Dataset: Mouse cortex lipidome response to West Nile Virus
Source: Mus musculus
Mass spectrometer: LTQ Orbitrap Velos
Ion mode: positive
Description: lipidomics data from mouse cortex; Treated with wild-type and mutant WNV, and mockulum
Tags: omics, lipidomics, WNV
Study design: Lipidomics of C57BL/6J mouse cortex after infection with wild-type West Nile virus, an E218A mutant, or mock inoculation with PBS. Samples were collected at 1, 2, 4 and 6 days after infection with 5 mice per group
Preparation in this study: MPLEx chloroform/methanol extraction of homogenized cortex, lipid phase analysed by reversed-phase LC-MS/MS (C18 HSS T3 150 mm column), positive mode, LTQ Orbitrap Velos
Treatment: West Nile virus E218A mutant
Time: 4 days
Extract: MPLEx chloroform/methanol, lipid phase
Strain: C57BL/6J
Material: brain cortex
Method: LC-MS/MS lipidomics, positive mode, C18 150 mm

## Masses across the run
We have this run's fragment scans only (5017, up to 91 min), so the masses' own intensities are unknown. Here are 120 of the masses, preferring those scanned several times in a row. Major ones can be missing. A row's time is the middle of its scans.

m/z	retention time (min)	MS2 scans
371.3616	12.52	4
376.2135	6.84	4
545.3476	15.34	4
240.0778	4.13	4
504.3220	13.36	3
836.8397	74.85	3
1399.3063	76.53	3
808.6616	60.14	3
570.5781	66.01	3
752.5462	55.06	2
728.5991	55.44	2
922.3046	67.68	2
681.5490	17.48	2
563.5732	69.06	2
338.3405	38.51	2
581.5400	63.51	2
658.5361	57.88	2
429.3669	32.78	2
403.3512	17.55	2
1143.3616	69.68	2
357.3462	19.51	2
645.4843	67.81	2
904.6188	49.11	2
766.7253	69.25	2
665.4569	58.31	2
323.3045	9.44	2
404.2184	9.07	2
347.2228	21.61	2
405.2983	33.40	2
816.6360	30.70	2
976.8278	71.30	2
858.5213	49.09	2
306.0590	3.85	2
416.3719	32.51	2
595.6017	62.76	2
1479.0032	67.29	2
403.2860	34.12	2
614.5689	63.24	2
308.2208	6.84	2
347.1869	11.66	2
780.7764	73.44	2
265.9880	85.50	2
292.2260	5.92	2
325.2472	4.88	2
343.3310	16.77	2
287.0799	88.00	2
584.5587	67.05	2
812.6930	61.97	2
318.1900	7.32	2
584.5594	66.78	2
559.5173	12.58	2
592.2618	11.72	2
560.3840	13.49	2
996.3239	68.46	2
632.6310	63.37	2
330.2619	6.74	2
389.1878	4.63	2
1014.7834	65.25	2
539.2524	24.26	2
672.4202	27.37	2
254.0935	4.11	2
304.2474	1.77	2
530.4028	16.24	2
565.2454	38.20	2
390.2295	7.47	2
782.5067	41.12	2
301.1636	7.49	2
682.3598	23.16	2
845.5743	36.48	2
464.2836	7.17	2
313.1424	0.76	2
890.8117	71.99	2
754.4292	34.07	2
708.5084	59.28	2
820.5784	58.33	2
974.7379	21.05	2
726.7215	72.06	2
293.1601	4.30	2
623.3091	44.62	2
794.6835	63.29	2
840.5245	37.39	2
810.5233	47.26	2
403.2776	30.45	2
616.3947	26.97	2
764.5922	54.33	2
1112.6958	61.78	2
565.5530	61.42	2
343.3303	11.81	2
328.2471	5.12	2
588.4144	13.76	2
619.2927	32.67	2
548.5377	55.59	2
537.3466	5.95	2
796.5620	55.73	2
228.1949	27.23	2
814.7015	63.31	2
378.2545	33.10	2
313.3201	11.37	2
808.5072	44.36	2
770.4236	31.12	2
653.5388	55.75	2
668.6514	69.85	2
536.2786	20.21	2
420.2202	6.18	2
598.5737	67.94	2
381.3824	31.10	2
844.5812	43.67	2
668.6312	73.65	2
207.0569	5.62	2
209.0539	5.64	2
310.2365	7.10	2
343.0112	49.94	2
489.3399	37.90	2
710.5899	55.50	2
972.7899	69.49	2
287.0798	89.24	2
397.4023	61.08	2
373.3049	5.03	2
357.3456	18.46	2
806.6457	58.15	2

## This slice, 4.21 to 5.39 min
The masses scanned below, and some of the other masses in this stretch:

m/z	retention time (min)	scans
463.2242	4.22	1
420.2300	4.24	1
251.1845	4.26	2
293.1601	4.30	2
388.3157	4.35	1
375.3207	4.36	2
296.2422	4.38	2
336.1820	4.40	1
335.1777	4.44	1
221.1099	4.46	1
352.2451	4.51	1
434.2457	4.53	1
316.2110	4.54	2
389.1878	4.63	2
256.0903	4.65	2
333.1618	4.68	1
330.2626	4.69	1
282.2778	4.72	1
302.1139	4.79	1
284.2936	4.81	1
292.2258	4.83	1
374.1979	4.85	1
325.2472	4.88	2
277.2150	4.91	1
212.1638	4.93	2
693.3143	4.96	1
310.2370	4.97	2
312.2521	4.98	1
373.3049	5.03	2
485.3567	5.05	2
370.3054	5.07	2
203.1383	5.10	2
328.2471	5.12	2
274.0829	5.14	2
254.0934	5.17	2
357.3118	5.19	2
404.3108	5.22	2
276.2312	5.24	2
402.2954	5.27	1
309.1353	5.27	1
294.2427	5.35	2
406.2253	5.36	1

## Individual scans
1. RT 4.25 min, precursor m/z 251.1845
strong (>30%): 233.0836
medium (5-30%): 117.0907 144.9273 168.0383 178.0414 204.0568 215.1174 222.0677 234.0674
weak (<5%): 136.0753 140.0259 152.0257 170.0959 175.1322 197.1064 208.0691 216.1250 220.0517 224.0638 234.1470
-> Likely formula C12H26O5 ([M+H]+, ion C12H27O5+).

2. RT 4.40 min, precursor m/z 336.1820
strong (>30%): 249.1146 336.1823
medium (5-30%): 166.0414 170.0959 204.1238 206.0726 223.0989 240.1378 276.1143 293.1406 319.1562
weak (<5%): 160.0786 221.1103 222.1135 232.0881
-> Likely formula C18H26ClN3O ([M+H]+, ion C18H27ClN3O+).
Fragment ions: m/z 166.0414 C9H9ClN+ loss of C9H18N2O; m/z 170.0959 C12H12N+ loss of C6H15ClN2O; m/z 206.0726 C12H13ClN+ loss of C6H14N2O; m/z 223.0989 C12H16ClN2+ loss of C6H11NO; m/z 249.1146 C14H18ClN2+ loss of C4H9NO; m/z 276.1143 C16H19ClNO+ loss of C2H8N2; m/z 293.1406 C16H22ClN2O+ loss of C2H5N; m/z 319.1562 C18H24ClN2O+ loss of NH3; m/z 336.1823 C18H27ClN3O+ (precursor)

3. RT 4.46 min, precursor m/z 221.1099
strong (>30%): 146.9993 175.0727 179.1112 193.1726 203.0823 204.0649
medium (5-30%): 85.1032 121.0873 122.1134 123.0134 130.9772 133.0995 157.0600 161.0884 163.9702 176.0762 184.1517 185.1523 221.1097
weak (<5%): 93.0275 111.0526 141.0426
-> Mass differences fit C2H4O2 to 161.0884. No confident formula. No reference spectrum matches.

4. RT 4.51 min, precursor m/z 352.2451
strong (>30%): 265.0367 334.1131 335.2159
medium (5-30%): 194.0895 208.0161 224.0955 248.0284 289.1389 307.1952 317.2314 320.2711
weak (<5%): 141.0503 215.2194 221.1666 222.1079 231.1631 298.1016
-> Composition C18H35NNaO4+; not identified further. This ion alone may not settle the call.

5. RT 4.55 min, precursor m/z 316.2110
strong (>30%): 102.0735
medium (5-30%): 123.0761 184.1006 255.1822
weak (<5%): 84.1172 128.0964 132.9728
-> Ion formula probably C16H30NO5+. This scan alone may not settle the call. Some main peaks are unassigned, so the spectrum may be mixed.

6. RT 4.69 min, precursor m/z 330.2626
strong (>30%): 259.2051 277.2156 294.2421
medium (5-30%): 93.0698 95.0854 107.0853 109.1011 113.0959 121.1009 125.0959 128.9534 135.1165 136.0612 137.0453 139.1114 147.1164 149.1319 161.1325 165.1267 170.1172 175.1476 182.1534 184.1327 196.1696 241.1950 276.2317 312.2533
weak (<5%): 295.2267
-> Composition C18H36NO4+; not identified further. Likely class: Fatty Acyls.
Fragment ions: m/z 93.0698 C7H9+; m/z 95.0854 C7H11+; m/z 107.0853 C8H11+; m/z 109.1011 C8H13+; m/z 113.0959 C7H13O+; m/z 121.1009 C9H13+; m/z 125.0959 C8H13O+; m/z 135.1165 C10H15+; m/z 139.1114 C9H15O+ loss of C9H21NO3; m/z 147.1164 C11H15+; m/z 149.1319 C11H17+; m/z 161.1325 C12H17+; m/z 165.1267 C11H17O+; m/z 170.1172 C9H16NO2+ loss of C9H20O2; m/z 175.1476 C13H19+; m/z 182.1534 C11H20NO+ loss of C7H16O3; m/z 184.1327 C10H18NO2+ loss of C8H18O2; m/z 196.1696 C12H22NO+ loss of C6H14O3; m/z 241.1950 C18H25+; m/z 259.2051 C18H27O+; m/z 276.2317 C18H30NO+ loss of 3 H2O; m/z 277.2156 C18H29O2+ loss of 2 H2O + NH3; m/z 294.2421 C18H32NO2+ loss of 2 H2O; m/z 295.2267 C18H31O3+ loss of H2O + NH3; m/z 312.2533 C18H34NO3+ loss of H2O

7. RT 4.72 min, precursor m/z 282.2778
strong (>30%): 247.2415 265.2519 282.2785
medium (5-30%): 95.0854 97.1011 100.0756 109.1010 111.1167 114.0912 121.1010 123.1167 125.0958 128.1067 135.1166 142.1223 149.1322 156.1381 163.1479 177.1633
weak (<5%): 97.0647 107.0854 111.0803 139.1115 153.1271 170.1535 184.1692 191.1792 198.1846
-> Tentatively the lipid FA 18:1 amide (C18H35NO, [M+H]+).
Fragment ions: m/z 95.0854 C7H11+ loss of C11H25NO; m/z 97.0647 C6H9O+ loss of C12H27N; m/z 97.1011 C7H13+ loss of C11H23NO; m/z 100.0756 C5H10NO+ loss of C13H26; m/z 107.0854 C8H11+; m/z 109.1010 C8H13+ loss of C10H23NO; m/z 111.0803 C7H11O+ loss of C11H25N; m/z 111.1167 C8H15+ loss of C10H21NO; m/z 114.0912 C6H12NO+ loss of C12H24; m/z 121.1010 C9H13+; m/z 123.1167 C9H15+ loss of C9H21NO; m/z 125.0958 C8H13O+ loss of C10H23N; m/z 128.1067 C7H14NO+ loss of C11H22; m/z 135.1166 C10H15+; m/z 139.1115 C9H15O+ loss of C9H21N; m/z 142.1223 C8H16NO+ loss of C10H20; m/z 149.1322 C11H17+; m/z 153.1271 C10H17O+ loss of C8H19N; m/z 156.1381 C9H18NO+ loss of C9H18; m/z 170.1535 C10H20NO+ loss of C8H16; m/z 184.1692 C11H22NO+ loss of C7H14; m/z 198.1846 C12H24NO+ loss of C6H12; m/z 247.2415 C18H31+ loss of H2O + NH3; m/z 265.2519 C18H33O+ loss of NH3; m/z 282.2785 C18H36NO+ (precursor)

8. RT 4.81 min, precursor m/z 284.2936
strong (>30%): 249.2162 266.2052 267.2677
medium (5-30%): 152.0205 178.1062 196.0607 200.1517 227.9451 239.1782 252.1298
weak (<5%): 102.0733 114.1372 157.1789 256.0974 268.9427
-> Composition C18H38NO+; not identified further.

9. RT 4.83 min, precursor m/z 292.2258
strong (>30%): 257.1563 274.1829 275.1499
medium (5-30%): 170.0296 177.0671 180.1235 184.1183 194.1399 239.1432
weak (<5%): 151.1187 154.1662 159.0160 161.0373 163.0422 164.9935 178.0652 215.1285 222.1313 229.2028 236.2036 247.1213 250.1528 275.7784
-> Ion formula probably C18H30NO2+. Some main peaks are unassigned, so the spectrum may be mixed.

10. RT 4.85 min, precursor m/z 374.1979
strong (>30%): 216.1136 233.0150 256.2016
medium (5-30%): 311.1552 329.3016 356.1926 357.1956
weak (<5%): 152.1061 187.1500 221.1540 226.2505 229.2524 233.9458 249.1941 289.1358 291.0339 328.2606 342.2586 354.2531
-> Ion formula probably C21H29ClN3O+. This scan alone may not settle the call. Some main peaks are unassigned, so the spectrum may be mixed.

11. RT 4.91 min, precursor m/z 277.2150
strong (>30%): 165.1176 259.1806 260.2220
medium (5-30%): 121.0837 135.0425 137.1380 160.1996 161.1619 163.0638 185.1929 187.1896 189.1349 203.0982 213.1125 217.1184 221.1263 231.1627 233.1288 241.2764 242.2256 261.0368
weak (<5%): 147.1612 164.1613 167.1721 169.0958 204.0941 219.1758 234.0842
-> Composition C18H29O2+; not identified further. This scan alone may not settle the call. Some main peaks are unassigned, so the spectrum may be mixed.

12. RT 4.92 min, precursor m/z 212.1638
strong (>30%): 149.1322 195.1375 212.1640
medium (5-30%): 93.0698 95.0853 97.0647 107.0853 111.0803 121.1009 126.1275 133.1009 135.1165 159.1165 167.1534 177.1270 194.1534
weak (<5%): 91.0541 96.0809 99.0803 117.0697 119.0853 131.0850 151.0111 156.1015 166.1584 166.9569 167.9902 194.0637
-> Composition C12H22NO2+; not identified further.
Fragment ions: m/z 91.0541 C7H7+; m/z 93.0698 C7H9+ loss of C5H13NO2; m/z 95.0853 C7H11+ loss of C5H11NO2; m/z 96.0809 C6H10N+ loss of C6H12O2; m/z 97.0647 C6H9O+ loss of C6H13NO; m/z 107.0853 C8H11+ loss of C4H11NO2; m/z 111.0803 C7H11O+ loss of C5H11NO; m/z 117.0697 C9H9+; m/z 119.0853 C9H11+; m/z 121.1009 C9H13+ loss of C3H9NO2; m/z 126.1275 C8H16N+ loss of C4H6O2; m/z 131.0850 C10H11+; m/z 133.1009 C10H13+; m/z 135.1165 C10H15+ loss of C2H7NO2; m/z 149.1322 C11H17+ loss of CH5NO2; m/z 156.1015 C8H14NO2+ loss of C4H8; m/z 159.1165 C12H15+ loss of 2 H2O + NH3; m/z 177.1270 C12H17O+ loss of H2O + NH3; m/z 194.1534 C12H20NO+ loss of H2O; m/z 195.1375 C12H19O2+ loss of NH3; m/z 212.1640 C12H22NO2+ (precursor)

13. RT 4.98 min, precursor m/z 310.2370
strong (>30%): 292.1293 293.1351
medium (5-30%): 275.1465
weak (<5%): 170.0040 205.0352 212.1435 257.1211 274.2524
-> Composition C18H32NO3+; not identified further. This scan alone may not settle the call. Some main peaks are unassigned, so the spectrum may be mixed.

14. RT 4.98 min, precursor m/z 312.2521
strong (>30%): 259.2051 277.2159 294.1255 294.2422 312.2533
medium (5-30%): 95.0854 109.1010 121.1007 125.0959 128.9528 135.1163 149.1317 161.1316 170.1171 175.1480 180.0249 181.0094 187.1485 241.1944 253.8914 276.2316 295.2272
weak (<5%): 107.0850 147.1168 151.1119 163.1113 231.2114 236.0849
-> Composition C18H34NO3+; not identified further.
Fragment ions: m/z 95.0854 C7H11+; m/z 107.0850 C8H11+; m/z 109.1010 C8H13+; m/z 121.1007 C9H13+ loss of C9H21NO3; m/z 125.0959 C8H13O+ loss of C10H21NO2; m/z 135.1163 C10H15+ loss of C8H19NO3; m/z 147.1168 C11H15+; m/z 149.1317 C11H17+ loss of C7H17NO3; m/z 151.1119 C10H15O+ loss of C8H19NO2; m/z 161.1316 C12H17+; m/z 170.1171 C9H16NO2+ loss of C9H18O; m/z 241.1944 C18H25+; m/z 259.2051 C18H27O+ loss of 2 H2O + NH3; m/z 276.2316 C18H30NO+ loss of 2 H2O; m/z 277.2159 C18H29O2+ loss of H2O + NH3; m/z 294.2422 C18H32NO2+ loss of H2O; m/z 295.2272 C18H31O3+ loss of NH3; m/z 312.2533 C18H34NO3+ (precursor)

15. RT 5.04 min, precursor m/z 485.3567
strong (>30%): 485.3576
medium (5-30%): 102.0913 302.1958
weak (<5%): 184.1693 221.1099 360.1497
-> Ion formula probably C26H49N2O6+.
Ranked candidates for C26H48N2O6 [M+H]+: CC(O)N1C(C)(C)CC(OC(=O)CCC(=O)OC2CC(C)(C)N(C(C)O)C(C)(C)C2)CC1(C)C 0.27; CC1(C)CC(OC(=O)CCC(=O)OC2CC(C)(C)N(CCO)C(C)(C)C2)CC(C)(C)N1CCO 0.14; CCON1C(C)(C)CC(OC(=O)CCC(=O)OC2CC(C)(C)N(OCC)C(C)(C)C2)CC1(C)C 0.13; CC1(C)CC(C(CC(=O)O)(C(=O)O)C2CC(C)(C)N(CCO)C(C)(C)C2)CC(C)(C)N1CCO 0.06; other 0.40
Fragment ions: m/z 102.0913 C5H12NO+; m/z 184.1693 C11H22NO+; m/z 302.1958 C15H28NO5+ loss of C11H21NO; m/z 485.3576 C26H49N2O6+ (precursor)

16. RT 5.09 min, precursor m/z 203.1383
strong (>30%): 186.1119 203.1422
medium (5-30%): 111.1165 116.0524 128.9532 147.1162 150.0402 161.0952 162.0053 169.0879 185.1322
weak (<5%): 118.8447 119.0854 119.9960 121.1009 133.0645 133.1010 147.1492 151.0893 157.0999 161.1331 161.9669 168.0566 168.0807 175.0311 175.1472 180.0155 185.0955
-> Mass differences fit NH3 to 186.1119. No confident formula. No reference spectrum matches.

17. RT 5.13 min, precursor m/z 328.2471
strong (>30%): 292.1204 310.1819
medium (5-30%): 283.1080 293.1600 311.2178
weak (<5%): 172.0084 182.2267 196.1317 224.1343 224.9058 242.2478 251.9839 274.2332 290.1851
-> Composition C18H34NO4+; not identified further. This scan alone may not settle the call. Some main peaks are unassigned, so the spectrum may be mixed.

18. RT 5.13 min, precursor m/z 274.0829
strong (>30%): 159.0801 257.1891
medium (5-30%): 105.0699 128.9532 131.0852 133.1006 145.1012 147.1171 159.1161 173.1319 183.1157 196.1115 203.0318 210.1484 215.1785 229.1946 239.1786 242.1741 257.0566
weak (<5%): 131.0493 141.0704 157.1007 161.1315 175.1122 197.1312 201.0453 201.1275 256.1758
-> Mass differences fit NH3 to 257.0566. Small ions: 133.1006 C10H13+, 131.0852 C10H11+, 105.0699 C8H9+. No confident formula. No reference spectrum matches.

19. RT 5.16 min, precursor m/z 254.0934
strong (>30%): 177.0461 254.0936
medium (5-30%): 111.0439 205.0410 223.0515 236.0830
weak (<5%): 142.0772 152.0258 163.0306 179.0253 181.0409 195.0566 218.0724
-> Likely formula C13H16ClNO2 ([M+H]+, ion C13H17ClNO2+). Likely class: Benzene and substituted derivatives.
Ranked candidates for C13H16ClNO2 [M+H]+: Cyclohexanone, 2-(2-chlorophenyl)-6-hydroxy-2-(methylamino), CNC1(c2ccccc2Cl)CCCC(O)C1=O 0.24; 4-Hydroxyketamine, CNC1(c2ccccc2Cl)CC(O)CCC1=O 0.17; CNC1(c2ccccc2Cl)CCC(O)CC1=O 0.13; other 0.46
Fragment ions: m/z 111.0439 C6H7O2+ loss of C7H10ClN; m/z 163.0306 C10H8Cl+ loss of C3H9NO2; m/z 177.0461 C11H10Cl+ loss of C2H7NO2; m/z 179.0253 C10H8ClO+ loss of C3H9NO; m/z 195.0566 C11H12ClO+ loss of C2H5NO; m/z 205.0410 C12H10ClO+; m/z 218.0724 C13H13ClN+ loss of 2 H2O; m/z 223.0515 C12H12ClO2+ loss of CH5N; m/z 236.0830 C13H15ClNO+ loss of H2O; m/z 254.0936 C13H17ClNO2+ (precursor)

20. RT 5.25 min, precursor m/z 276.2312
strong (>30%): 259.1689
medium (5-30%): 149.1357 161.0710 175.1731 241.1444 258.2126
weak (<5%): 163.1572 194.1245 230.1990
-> Composition C18H30NO+; not identified further. This scan alone may not settle the call. Some main peaks are unassigned, so the spectrum may be mixed.

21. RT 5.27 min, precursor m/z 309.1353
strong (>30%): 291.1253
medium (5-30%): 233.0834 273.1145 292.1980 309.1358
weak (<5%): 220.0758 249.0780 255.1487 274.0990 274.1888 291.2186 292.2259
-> Likely formula C16H21ClN2O2 ([M+H]+, ion C16H22ClN2O2+).
Fragment ions: m/z 233.0834 C13H14ClN2+ loss of C3H8O2; m/z 273.1145 C16H18ClN2+ loss of 2 H2O; m/z 291.1253 C16H20ClN2O+ loss of H2O; m/z 309.1358 C16H22ClN2O2+ (precursor)

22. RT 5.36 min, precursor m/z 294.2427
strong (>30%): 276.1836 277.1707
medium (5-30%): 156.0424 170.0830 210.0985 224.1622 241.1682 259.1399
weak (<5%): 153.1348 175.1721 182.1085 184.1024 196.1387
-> Composition C18H32NO2+; not identified further. This scan alone may not settle the call. Some main peaks are unassigned, so the spectrum may be mixed.

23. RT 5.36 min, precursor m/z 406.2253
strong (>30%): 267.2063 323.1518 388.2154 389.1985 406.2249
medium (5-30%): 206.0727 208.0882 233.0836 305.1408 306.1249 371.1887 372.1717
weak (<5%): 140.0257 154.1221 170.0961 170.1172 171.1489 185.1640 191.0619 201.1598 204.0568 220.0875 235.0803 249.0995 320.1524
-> Likely formula C22H32ClN3O2 ([M+H]+, ion C22H33ClN3O2+).
Fragment ions: m/z 206.0727 C12H13ClN+; m/z 208.0882 C12H15ClN+ loss of C10H18N2O2; m/z 233.0836 C13H14ClN2+ loss of C9H19NO2; m/z 267.2063 C15H27N2O2+ loss of C7H6ClN; m/z 305.1408 C17H22ClN2O+ loss of C5H11NO; m/z 306.1249 C17H21ClNO2+ loss of C5H12N2; m/z 323.1518 C17H24ClN2O2+ loss of C5H9N; m/z 371.1887 C22H28ClN2O+ loss of H2O + NH3; m/z 388.2154 C22H31ClN3O+ loss of H2O; m/z 389.1985 C22H30ClN2O2+ loss of NH3; m/z 406.2249 C22H33ClN3O2+ (precursor)

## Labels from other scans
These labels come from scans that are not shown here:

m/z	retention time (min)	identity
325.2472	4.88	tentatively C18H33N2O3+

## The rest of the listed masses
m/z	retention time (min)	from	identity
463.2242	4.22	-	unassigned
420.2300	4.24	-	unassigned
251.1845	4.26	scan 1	probably C12H26O5 [M+H]+
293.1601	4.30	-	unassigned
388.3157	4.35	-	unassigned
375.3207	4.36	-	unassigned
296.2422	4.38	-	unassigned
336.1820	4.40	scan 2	probably C18H26ClN3O [M+H]+
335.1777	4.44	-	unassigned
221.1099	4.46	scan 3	unassigned
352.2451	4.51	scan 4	probably C18H35NNaO4+
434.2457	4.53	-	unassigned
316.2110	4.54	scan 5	tentatively C16H30NO5+ (the spectrum may be mixed)
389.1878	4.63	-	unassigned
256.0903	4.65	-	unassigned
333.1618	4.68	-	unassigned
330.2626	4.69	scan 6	C18H36NO4+
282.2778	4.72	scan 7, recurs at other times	tentatively FA 18:1 amide, C18H35NO [M+H]+, usually a lab contaminant (perhaps background, or a peak's tail)
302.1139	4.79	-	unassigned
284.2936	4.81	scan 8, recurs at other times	probably C18H38NO+ (perhaps background, or a peak's tail)
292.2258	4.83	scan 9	tentatively C18H30NO2+ (the spectrum may be mixed)
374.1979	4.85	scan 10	tentatively C21H29ClN3O+ (the spectrum may be mixed)
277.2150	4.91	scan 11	probably C18H29O2+ (the spectrum may be mixed)
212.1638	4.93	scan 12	C12H22NO2+
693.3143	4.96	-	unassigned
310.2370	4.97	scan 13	probably C18H32NO3+ (the spectrum may be mixed)
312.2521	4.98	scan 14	C18H34NO3+
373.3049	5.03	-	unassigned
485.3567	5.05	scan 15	tentatively C26H49N2O6+
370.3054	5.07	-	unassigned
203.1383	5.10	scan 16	unassigned
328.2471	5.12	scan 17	probably C18H34NO4+ (the spectrum may be mixed)
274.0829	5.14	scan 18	unassigned
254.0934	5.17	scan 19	probably C13H16ClNO2 [M+H]+
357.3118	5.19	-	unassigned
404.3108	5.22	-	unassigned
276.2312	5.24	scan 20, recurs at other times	probably C18H30NO+ (the spectrum may be mixed) (perhaps background, or a peak's tail)
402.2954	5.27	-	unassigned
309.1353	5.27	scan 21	probably C16H21ClN2O2 [M+H]+
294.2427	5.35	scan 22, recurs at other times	probably C18H32NO2+ (the spectrum may be mixed) (perhaps background, or a peak's tail)
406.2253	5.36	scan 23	probably C22H32ClN3O2 [M+H]+